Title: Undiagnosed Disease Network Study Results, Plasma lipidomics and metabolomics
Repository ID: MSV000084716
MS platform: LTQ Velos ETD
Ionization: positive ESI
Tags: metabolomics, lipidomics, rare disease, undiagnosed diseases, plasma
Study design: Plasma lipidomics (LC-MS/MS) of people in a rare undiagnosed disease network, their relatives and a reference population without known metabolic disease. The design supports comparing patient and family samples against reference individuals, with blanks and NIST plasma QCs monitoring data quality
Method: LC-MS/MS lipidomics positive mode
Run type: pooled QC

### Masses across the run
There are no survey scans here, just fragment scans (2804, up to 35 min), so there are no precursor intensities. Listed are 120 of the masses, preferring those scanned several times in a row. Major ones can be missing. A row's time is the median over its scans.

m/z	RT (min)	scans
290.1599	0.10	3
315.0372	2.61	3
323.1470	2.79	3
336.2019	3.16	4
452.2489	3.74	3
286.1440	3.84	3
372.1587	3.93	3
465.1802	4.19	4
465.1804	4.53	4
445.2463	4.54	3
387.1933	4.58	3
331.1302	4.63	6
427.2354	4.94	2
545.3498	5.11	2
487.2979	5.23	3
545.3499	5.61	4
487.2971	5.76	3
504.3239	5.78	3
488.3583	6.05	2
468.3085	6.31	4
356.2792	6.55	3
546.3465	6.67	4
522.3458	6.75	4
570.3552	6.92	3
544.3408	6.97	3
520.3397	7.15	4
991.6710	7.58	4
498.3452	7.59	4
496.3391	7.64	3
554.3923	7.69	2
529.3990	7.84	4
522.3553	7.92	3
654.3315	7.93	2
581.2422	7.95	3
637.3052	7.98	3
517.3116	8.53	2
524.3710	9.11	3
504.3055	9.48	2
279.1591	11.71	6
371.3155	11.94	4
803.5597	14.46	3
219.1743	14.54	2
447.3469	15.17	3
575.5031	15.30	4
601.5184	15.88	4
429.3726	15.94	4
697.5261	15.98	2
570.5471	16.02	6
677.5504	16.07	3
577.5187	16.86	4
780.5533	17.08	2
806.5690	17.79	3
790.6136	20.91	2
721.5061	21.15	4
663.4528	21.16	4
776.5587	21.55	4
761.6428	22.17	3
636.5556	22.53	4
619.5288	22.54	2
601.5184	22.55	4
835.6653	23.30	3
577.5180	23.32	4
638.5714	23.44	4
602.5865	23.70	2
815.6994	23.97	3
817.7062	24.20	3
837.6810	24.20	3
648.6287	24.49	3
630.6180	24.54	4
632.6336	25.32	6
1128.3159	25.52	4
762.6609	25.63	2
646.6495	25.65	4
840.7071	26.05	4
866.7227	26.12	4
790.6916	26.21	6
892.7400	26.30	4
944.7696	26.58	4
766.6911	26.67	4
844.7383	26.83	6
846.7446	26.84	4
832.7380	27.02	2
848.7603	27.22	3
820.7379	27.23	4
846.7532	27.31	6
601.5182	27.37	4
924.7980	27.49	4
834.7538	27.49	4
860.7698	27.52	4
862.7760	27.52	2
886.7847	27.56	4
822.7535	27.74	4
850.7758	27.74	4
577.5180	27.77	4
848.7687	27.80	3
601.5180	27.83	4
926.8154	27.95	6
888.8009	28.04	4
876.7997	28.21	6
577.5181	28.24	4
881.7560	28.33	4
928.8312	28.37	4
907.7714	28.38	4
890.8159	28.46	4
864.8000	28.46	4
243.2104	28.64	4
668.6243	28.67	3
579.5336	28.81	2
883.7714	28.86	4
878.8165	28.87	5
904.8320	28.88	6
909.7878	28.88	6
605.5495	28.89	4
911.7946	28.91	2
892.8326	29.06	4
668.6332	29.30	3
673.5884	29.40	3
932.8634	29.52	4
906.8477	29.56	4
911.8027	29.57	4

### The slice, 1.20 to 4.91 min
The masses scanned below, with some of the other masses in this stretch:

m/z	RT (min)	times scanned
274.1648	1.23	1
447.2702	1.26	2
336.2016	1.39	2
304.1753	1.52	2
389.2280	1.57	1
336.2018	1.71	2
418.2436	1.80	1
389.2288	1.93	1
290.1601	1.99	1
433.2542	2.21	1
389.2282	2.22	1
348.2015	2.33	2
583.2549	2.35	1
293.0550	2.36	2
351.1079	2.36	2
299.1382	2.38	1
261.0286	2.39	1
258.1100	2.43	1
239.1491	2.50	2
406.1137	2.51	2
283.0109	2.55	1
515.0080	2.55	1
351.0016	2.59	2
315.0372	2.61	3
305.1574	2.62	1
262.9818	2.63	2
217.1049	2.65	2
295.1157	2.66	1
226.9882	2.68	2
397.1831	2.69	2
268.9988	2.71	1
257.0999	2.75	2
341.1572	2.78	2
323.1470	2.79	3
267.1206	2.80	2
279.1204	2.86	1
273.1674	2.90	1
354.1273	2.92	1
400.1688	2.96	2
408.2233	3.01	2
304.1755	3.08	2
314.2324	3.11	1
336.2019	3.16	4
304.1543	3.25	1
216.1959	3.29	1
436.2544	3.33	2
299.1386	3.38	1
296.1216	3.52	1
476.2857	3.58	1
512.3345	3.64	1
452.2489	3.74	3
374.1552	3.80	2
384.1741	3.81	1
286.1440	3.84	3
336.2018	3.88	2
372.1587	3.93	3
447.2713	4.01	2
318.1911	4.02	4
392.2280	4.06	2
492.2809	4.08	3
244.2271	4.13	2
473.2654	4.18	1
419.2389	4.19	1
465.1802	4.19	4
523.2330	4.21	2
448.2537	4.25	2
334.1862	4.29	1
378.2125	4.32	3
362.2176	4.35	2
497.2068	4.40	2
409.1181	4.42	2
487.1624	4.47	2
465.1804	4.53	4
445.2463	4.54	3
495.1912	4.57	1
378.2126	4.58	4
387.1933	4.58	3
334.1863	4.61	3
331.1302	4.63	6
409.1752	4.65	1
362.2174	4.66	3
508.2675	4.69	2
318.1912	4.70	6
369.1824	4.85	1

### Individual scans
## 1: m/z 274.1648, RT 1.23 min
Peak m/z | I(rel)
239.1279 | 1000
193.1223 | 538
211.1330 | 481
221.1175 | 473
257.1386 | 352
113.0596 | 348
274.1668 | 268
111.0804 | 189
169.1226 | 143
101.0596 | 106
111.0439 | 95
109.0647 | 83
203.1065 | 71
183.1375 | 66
Likely formula C13H20O5 ([M+NH4]+, ion C13H24NO5+).
Annotated peaks: m/z 101.0596 C5H9O2+; m/z 109.0647 C7H9O+; m/z 111.0439 C6H7O2+; m/z 111.0804 C7H11O+; m/z 113.0596 C6H9O2+; m/z 169.1226 C10H17O2+; m/z 183.1375 C11H19O2+ loss of C2H5NO3; m/z 193.1223 C12H17O2+; m/z 203.1065 C13H15O2+; m/z 211.1330 C12H19O3+ loss of CH5NO2; m/z 221.1175 C13H17O3+ loss of 2 H2O + NH3; m/z 239.1279 C13H19O4+ loss of H2O + NH3; m/z 257.1386 C13H21O5+ loss of NH3; m/z 274.1668 C13H24NO5+ (precursor)
Candidates for C13H20O5 [M+NH4]+, with the chance of each: CC1CC(C)(C2OC(=O)C(C)C(O)C2C)OC1=O: 37%; CC(=O)C1(C)CC2(O)CC(C)(C(C)=O)OC2(C)O1: 8%; something else: 55%

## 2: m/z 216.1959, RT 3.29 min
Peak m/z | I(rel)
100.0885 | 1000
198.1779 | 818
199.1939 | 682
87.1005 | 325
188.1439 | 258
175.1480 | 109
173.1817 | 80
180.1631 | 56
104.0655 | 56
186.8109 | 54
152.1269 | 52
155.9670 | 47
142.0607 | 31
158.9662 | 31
Ion formula C12H26NO2+; adduct and structure open.

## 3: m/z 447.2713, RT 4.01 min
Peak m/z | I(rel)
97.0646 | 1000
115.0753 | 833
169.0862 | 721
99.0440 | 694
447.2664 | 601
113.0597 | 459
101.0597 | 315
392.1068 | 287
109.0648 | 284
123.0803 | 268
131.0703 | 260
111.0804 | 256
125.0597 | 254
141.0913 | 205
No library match. No formula scored well. Low-mass fragments fit 141.0913 C8H13O2+, 131.0703 C6H11O3+, 125.0597 C7H9O2+, 115.0753 C6H11O2+, 113.0597 C6H9O2+, 111.0804 C7H11O+, 109.0648 C7H9O+, 101.0597 C5H9O2+, 99.0440 C5H7O2+.

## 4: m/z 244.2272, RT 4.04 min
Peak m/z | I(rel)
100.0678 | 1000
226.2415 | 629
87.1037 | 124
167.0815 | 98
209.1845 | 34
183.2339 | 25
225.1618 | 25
Ion formula probably C14H30NO2+. This scan alone may not settle the call. Much of the strong signal is not assigned to this ion.

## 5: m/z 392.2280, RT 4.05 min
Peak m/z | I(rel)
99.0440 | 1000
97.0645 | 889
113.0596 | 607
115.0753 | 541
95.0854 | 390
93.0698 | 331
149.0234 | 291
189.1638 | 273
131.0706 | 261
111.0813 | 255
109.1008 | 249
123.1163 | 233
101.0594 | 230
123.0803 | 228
Ion formula probably C18H34NO8+.
Annotated peaks: m/z 93.0698 C7H9+; m/z 95.0854 C7H11+; m/z 97.0645 C6H9O+; m/z 99.0440 C5H7O2+; m/z 101.0594 C5H9O2+; m/z 109.1008 C8H13+; m/z 111.0813 C7H11O+; m/z 113.0596 C6H9O2+; m/z 115.0753 C6H11O2+; m/z 123.0803 C8H11O+; m/z 123.1163 C9H15+; m/z 131.0706 C6H11O3+; m/z 149.0234 C8H5O3+; m/z 189.1638 C14H21+

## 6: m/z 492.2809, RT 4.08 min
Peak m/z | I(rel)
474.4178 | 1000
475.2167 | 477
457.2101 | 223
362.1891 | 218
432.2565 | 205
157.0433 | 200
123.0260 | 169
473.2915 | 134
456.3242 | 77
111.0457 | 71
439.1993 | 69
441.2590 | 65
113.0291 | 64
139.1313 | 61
Ion formula C23H42NO10+; adduct and structure open. This scan alone may not settle the call. Much of the strong signal is not assigned to this ion.

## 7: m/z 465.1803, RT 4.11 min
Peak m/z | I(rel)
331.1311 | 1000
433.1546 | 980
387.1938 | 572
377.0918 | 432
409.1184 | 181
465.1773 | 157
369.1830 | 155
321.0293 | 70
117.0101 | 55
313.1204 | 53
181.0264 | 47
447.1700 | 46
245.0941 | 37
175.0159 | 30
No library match. Formula candidates: C20H35O8P2+, score 0.58. Top candidate: [M+H]+ of C20H34O8P2. Under C20H35O8P2+: assigned product ions: 447.1700 C20H33O7P2+, 433.1546 C19H31O7P2+, 409.1184 C16H27O8P2+, 377.0918 C15H23O7P2+, 369.1830 C19H30O5P+, 321.0293 C11H15O7P2+, 313.1204 C15H22O5P+, 181.0264 C5H10O5P+. Precursor loses CH4O to 433.1546, C4H8 to 409.1184.

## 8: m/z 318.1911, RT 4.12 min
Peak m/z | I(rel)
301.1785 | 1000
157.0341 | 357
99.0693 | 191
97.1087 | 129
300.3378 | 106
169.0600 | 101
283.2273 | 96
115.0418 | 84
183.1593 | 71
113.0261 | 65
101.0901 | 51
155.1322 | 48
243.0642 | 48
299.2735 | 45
Ion formula C15H28NO6+; adduct and structure open. This scan alone may not settle the call. Much of the strong signal is not assigned to this ion.

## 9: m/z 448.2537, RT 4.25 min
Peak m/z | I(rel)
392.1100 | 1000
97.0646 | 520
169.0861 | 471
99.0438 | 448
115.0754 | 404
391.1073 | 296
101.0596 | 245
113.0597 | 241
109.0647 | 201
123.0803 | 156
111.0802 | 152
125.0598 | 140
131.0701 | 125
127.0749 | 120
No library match. No formula scored well. Low-mass fragments fit 125.0598 C7H9O2+, 123.0803 C8H11O+, 115.0754 C6H11O2+, 113.0597 C6H9O2+, 109.0647 C7H9O+, 101.0596 C5H9O2+.

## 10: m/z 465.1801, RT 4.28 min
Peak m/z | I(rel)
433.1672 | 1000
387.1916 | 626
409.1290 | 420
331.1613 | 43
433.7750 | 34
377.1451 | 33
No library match. Formula candidates: C21H29N4O6S+, score 0.29.

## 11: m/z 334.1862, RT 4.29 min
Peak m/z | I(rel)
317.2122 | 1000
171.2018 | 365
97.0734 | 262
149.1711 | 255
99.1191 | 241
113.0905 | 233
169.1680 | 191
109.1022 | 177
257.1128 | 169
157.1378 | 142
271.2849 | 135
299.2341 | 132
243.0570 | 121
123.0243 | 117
Ion formula C15H28NO7+; adduct and structure open. This scan alone may not settle the call. Much of the strong signal is not assigned to this ion.

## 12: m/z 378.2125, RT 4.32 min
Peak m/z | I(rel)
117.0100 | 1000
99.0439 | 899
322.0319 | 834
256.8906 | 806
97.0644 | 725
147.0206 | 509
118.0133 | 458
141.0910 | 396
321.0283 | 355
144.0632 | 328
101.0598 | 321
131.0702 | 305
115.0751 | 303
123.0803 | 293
Ion formula probably C17H32NO8+. This scan alone may not settle the call.

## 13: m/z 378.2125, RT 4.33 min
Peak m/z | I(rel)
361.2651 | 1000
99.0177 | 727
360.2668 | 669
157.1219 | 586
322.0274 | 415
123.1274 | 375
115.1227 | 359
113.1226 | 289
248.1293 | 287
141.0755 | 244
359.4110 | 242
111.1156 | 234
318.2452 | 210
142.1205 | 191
Ion formula probably C17H32NO8+. This scan alone may not settle the call. Much of the strong signal is not assigned to this ion.

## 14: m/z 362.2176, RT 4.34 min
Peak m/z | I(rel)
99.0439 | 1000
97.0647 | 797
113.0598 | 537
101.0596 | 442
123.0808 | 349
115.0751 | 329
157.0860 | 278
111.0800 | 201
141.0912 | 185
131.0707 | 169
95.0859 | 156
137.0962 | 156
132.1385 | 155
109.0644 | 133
Likely formula C17H28O7 ([M+NH4]+, ion C17H32NO7+).
Annotated peaks: m/z 95.0859 C7H11+; m/z 97.0647 C6H9O+; m/z 99.0439 C5H7O2+; m/z 101.0596 C5H9O2+; m/z 109.0644 C7H9O+; m/z 111.0800 C7H11O+; m/z 113.0598 C6H9O2+; m/z 115.0751 C6H11O2+; m/z 123.0808 C8H11O+; m/z 131.0707 C6H11O3+; m/z 137.0962 C9H13O+; m/z 141.0912 C8H13O2+; m/z 157.0860 C8H13O3+

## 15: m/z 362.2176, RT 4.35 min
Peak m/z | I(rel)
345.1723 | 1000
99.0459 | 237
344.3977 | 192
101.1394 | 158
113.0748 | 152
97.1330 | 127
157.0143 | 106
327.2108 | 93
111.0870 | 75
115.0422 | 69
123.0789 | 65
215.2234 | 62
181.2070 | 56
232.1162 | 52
Ion formula C17H32NO7+; adduct and structure open. This scan alone may not settle the call. Much of the strong signal is not assigned to this ion.

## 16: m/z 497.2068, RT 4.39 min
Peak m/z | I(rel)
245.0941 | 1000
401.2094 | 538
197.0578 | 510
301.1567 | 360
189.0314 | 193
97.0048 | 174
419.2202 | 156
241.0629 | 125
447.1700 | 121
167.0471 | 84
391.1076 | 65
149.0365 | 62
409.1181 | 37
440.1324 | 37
Ion formula probably C21H39O9P2+.
Annotated peaks: m/z 97.0048 CH6O3P+; m/z 149.0365 C5H10O3P+; m/z 167.0471 C5H12O4P+; m/z 189.0314 C7H10O4P+; m/z 197.0578 C6H14O5P+; m/z 241.0629 C11H14O4P+; m/z 245.0941 C11H18O4P+; m/z 301.1567 C15H26O4P+; m/z 401.2094 C20H34O6P+ loss of CH5O3P; m/z 447.1700 C20H33O7P2+

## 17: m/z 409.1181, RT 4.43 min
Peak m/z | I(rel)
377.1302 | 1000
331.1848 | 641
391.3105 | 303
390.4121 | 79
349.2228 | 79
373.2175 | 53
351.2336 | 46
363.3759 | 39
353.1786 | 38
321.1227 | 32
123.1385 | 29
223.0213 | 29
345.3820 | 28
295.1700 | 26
Reads as metal adduct ion. This scan alone may not settle the call.

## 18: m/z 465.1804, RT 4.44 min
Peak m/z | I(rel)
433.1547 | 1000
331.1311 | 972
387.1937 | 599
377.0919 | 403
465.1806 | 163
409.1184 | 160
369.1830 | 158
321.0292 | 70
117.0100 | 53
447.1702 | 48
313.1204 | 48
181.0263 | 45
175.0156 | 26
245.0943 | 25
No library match. Formula candidates: C20H35O8P2+, score 0.55. Top candidate: [M+H]+ of C20H34O8P2. Under C20H35O8P2+: fragments: 447.1702 C20H33O7P2+, 433.1547 C19H31O7P2+, 409.1184 C16H27O8P2+, 377.0919 C15H23O7P2+, 369.1830 C19H30O5P+, 321.0292 C11H15O7P2+, 313.1204 C15H22O5P+, 181.0263 C5H10O5P+. Precursor loses CH4O to 433.1547, C4H8 to 409.1184.

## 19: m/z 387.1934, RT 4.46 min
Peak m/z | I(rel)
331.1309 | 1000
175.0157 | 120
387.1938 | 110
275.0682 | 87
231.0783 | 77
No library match. Formula candidates: C19H32O6P+, score 0.38. Precursor loses C4H8 to 331.1309.

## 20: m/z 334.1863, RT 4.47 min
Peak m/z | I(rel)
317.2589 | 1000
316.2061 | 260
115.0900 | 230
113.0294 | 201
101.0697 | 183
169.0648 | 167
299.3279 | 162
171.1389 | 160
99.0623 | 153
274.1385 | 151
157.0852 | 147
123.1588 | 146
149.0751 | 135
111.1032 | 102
Ion formula probably C15H28NO7+. This scan alone may not settle the call. Much of the strong signal is not assigned to this ion.

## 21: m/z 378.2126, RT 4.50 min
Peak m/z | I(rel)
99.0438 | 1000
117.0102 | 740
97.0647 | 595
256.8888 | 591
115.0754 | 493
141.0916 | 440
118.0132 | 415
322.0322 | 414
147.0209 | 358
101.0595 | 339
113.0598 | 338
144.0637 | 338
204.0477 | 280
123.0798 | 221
Ion formula probably C17H32NO8+. This scan alone may not settle the call.

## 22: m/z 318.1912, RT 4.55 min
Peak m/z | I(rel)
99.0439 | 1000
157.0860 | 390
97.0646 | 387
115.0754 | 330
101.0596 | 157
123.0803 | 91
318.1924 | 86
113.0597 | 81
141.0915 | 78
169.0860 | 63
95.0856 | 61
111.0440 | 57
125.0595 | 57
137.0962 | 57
Likely formula C15H24O6 ([M+NH4]+, ion C15H28NO6+).
Annotated peaks: m/z 95.0856 C7H11+; m/z 97.0646 C6H9O+; m/z 99.0439 C5H7O2+; m/z 101.0596 C5H9O2+; m/z 111.0440 C6H7O2+; m/z 113.0597 C6H9O2+; m/z 115.0754 C6H11O2+; m/z 123.0803 C8H11O+; m/z 125.0595 C7H9O2+; m/z 137.0962 C9H13O+; m/z 141.0915 C8H13O2+; m/z 157.0860 C8H13O3+; m/z 169.0860 C9H13O3+; m/z 318.1924 C15H28NO6+ (precursor)
Candidates for C15H24O6 [M+NH4]+, with the chance of each: CC=COC1C(C2COC(C)(C)O2)OC2OC(C)(C)OC21: 11%; something else: 89%

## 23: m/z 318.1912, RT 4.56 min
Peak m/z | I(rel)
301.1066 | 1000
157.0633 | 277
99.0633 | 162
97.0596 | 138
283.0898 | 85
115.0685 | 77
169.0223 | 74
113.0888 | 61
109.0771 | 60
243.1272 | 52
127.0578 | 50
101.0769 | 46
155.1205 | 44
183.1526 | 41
Ion formula C15H28NO6+; adduct and structure open. This scan alone may not settle the call. Much of the strong signal is not assigned to this ion.

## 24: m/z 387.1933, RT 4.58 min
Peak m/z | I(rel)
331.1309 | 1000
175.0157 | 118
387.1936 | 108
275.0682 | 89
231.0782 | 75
Ion formula probably C22H23N6O+. May be an in-source fragment.
Annotated peaks: m/z 331.1309 C18H15N6O+ loss of C4H8; m/z 387.1936 C22H23N6O+ (precursor)

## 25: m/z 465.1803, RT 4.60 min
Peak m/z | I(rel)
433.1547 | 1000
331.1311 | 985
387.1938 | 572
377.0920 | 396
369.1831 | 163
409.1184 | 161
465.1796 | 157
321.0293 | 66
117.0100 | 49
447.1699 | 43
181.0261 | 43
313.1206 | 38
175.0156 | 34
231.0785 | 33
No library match. Formula candidates: C20H35O8P2+, score 0.56. Top candidate: [M+H]+ of C20H34O8P2. Under C20H35O8P2+: fragments: 447.1699 C20H33O7P2+, 433.1547 C19H31O7P2+, 409.1184 C16H27O8P2+, 377.0920 C15H23O7P2+, 369.1831 C19H30O5P+, 321.0293 C11H15O7P2+, 181.0261 C5H10O5P+. Precursor loses CH4O to 433.1547, C4H8 to 409.1184.

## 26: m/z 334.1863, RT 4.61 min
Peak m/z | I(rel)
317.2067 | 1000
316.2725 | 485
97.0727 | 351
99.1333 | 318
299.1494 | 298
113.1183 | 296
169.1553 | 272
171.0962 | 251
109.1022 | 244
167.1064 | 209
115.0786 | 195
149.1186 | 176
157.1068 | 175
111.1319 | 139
Ion formula C15H28NO7+; adduct and structure open. This scan alone may not settle the call. Much of the strong signal is not assigned to this ion.

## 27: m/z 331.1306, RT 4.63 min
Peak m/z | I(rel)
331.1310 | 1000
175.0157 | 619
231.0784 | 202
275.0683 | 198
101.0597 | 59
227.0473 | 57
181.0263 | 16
Ion formula probably C15H24O6P+.
Annotated peaks: m/z 101.0597 C5H9O2+; m/z 175.0157 C6H8O4P+; m/z 227.0473 C10H12O4P+; m/z 231.0784 C10H16O4P+; m/z 275.0683 C11H16O6P+ loss of C4H8; m/z 331.1310 C15H24O6P+ (precursor)
Candidates for C15H23O6P [M+H]+, with the chance of each: CCCCOP(=O)(OCC1(CO)COC1)Oc1ccccc1 (in silico): 15%; something else: 85%

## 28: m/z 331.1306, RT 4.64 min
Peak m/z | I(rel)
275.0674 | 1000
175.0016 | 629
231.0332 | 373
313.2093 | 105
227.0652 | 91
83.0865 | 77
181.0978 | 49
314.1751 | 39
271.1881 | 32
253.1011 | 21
Ion formula probably C18H15N6O+. May be an in-source fragment. Much of the strong signal is not assigned to this ion.

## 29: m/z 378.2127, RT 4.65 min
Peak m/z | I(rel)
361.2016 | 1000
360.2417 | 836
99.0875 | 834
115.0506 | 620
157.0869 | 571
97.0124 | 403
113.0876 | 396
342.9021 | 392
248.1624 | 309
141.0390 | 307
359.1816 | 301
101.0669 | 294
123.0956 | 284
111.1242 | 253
Ion formula probably C17H32NO8+. This scan alone may not settle the call. Much of the strong signal is not assigned to this ion.

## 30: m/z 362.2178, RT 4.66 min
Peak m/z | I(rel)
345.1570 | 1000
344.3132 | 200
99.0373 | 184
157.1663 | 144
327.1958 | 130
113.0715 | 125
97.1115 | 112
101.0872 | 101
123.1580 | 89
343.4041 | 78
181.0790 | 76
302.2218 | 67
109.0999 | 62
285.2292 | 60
Ion formula probably C17H32NO7+. This scan alone may not settle the call. Much of the strong signal is not assigned to this ion.

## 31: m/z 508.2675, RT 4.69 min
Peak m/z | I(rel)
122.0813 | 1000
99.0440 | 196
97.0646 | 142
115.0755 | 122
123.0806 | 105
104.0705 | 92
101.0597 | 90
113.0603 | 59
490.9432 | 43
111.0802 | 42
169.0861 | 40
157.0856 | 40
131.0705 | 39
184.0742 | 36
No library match. No formula scored well. Low-mass fragments fit 123.0806 C8H11O+, 122.0813 C4H12NO3+, 115.0755 C6H11O2+, 113.0603 C6H9O2+, 104.0705 C4H10NO2+, 101.0597 C5H9O2+, 99.0440 C5H7O2+.

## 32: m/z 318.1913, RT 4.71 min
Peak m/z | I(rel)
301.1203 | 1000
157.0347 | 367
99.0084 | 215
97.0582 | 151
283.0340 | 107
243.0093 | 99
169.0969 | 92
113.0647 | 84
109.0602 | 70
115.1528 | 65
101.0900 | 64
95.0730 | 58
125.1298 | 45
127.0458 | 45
Ion formula C15H28NO6+; adduct and structure open. This scan alone may not settle the call. Much of the strong signal is not assigned to this ion.

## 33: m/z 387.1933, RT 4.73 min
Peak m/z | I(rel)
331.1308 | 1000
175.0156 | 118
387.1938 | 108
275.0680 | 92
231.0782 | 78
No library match. Formula candidates: C19H32O6P+, score 0.50. Precursor loses C4H8 to 331.1308.

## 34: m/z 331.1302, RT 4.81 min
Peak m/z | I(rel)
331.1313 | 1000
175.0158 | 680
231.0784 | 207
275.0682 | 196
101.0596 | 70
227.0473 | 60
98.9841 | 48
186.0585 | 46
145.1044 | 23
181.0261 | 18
Ion formula probably C15H24O6P+.
Annotated peaks: m/z 98.9841 H4O4P+; m/z 101.0596 C5H9O2+; m/z 175.0158 C6H8O4P+; m/z 227.0473 C10H12O4P+; m/z 231.0784 C10H16O4P+; m/z 275.0682 C11H16O6P+ loss of C4H8; m/z 331.1313 C15H24O6P+ (precursor)
Candidates for C15H23O6P [M+H]+, with the chance of each: CCCCOP(=O)(OCC1(CO)COC1)Oc1ccccc1 (in silico): 15%; something else: 85%

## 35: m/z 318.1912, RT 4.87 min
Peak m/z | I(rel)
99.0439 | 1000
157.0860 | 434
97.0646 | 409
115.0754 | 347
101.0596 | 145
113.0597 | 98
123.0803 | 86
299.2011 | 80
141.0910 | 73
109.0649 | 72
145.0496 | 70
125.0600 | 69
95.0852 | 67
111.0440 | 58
Likely formula C15H24O6 ([M+NH4]+, ion C15H28NO6+).
Annotated peaks: m/z 95.0852 C7H11+; m/z 97.0646 C6H9O+; m/z 99.0439 C5H7O2+; m/z 101.0596 C5H9O2+; m/z 109.0649 C7H9O+; m/z 111.0440 C6H7O2+; m/z 113.0597 C6H9O2+; m/z 115.0754 C6H11O2+; m/z 123.0803 C8H11O+; m/z 125.0600 C7H9O2+; m/z 141.0910 C8H13O2+; m/z 145.0496 C6H9O4+; m/z 157.0860 C8H13O3+
Candidates for C15H24O6 [M+NH4]+, with the chance of each: CC=COC1C(C2COC(C)(C)O2)OC2OC(C)(C)OC21: 11%; something else: 89%

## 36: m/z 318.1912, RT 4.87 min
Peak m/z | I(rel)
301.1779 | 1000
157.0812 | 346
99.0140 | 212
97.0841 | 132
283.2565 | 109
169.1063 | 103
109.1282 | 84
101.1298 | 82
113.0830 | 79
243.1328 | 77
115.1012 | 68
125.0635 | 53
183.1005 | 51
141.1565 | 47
Ion formula C15H28NO6+; adduct and structure open. This scan alone may not settle the call. Much of the strong signal is not assigned to this ion.

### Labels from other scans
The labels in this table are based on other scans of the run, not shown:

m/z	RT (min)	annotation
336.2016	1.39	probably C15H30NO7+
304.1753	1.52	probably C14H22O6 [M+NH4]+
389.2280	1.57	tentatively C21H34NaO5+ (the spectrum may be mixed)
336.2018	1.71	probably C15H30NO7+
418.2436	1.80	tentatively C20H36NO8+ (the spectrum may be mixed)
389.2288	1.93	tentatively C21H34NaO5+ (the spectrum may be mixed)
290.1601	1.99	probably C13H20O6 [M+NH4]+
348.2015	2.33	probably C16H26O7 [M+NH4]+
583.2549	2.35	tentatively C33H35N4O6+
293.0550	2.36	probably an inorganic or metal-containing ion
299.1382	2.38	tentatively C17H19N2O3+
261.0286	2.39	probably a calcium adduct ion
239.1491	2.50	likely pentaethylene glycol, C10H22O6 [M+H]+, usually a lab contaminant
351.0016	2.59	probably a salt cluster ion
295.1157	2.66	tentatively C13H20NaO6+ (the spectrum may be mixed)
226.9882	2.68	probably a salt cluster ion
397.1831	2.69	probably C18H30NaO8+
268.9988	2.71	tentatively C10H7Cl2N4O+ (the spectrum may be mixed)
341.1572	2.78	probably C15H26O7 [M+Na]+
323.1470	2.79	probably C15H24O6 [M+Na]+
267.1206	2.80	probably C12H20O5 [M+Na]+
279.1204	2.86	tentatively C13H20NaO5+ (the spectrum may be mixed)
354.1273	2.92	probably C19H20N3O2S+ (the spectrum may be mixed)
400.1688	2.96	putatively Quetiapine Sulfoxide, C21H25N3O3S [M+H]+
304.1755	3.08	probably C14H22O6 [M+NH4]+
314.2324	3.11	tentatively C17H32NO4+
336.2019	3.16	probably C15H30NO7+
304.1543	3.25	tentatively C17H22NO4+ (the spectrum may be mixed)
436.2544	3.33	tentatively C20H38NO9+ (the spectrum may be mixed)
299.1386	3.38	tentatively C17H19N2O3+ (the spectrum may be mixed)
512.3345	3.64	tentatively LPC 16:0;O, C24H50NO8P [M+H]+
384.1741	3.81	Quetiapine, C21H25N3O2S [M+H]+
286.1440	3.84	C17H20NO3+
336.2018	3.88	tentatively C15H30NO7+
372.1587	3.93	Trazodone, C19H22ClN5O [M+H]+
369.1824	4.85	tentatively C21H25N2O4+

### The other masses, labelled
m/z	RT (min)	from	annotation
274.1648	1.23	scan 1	probably C13H20O5 [M+NH4]+
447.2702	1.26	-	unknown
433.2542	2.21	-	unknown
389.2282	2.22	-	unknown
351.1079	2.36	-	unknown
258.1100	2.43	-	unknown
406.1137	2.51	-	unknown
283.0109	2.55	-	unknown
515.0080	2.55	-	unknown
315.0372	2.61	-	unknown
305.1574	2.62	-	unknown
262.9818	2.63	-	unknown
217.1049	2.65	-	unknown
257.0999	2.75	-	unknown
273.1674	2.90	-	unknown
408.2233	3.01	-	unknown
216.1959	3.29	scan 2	C12H26NO2+
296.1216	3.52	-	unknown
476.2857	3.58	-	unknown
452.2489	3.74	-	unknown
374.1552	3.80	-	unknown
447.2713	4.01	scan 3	unknown
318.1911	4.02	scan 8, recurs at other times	probably C15H28NO6+ (the spectrum may be mixed) (perhaps background, or a peak's tail)
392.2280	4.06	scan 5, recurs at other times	tentatively C18H34NO8+ (perhaps background, or a peak's tail)
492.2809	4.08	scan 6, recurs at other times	probably C23H42NO10+ (the spectrum may be mixed) (perhaps background, or a peak's tail)
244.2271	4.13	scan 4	tentatively C14H30NO2+ (the spectrum may be mixed)
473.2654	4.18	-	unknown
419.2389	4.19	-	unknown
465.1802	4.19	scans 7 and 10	unknown
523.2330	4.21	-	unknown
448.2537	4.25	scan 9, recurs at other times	unknown (perhaps background, or a peak's tail)
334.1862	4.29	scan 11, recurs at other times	probably C15H28NO7+ (the spectrum may be mixed) (perhaps background, or a peak's tail)
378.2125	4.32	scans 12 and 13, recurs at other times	tentatively C17H32NO8+ (perhaps background, or a peak's tail)
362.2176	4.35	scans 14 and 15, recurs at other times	probably C17H28O7 [M+NH4]+ (perhaps background, or a peak's tail)
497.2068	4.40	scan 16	tentatively C21H39O9P2+
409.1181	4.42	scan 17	probably a metal adduct ion
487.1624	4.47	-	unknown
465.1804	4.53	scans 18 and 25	unknown
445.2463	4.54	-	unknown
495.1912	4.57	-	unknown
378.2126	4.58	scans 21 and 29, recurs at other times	tentatively C17H32NO8+ (perhaps background, or a peak's tail)
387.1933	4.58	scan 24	tentatively C22H23N6O+
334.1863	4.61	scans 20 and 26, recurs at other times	tentatively C15H28NO7+ (the spectrum may be mixed) (perhaps background, or a peak's tail)
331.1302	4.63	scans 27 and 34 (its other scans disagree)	tentatively C15H24O6P+
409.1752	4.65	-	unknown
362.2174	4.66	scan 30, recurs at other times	tentatively C17H32NO7+ (the spectrum may be mixed) (perhaps background, or a peak's tail)
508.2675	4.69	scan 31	unknown
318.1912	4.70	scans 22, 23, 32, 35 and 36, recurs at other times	probably C15H24O6 [M+NH4]+ (perhaps background, or a peak's tail)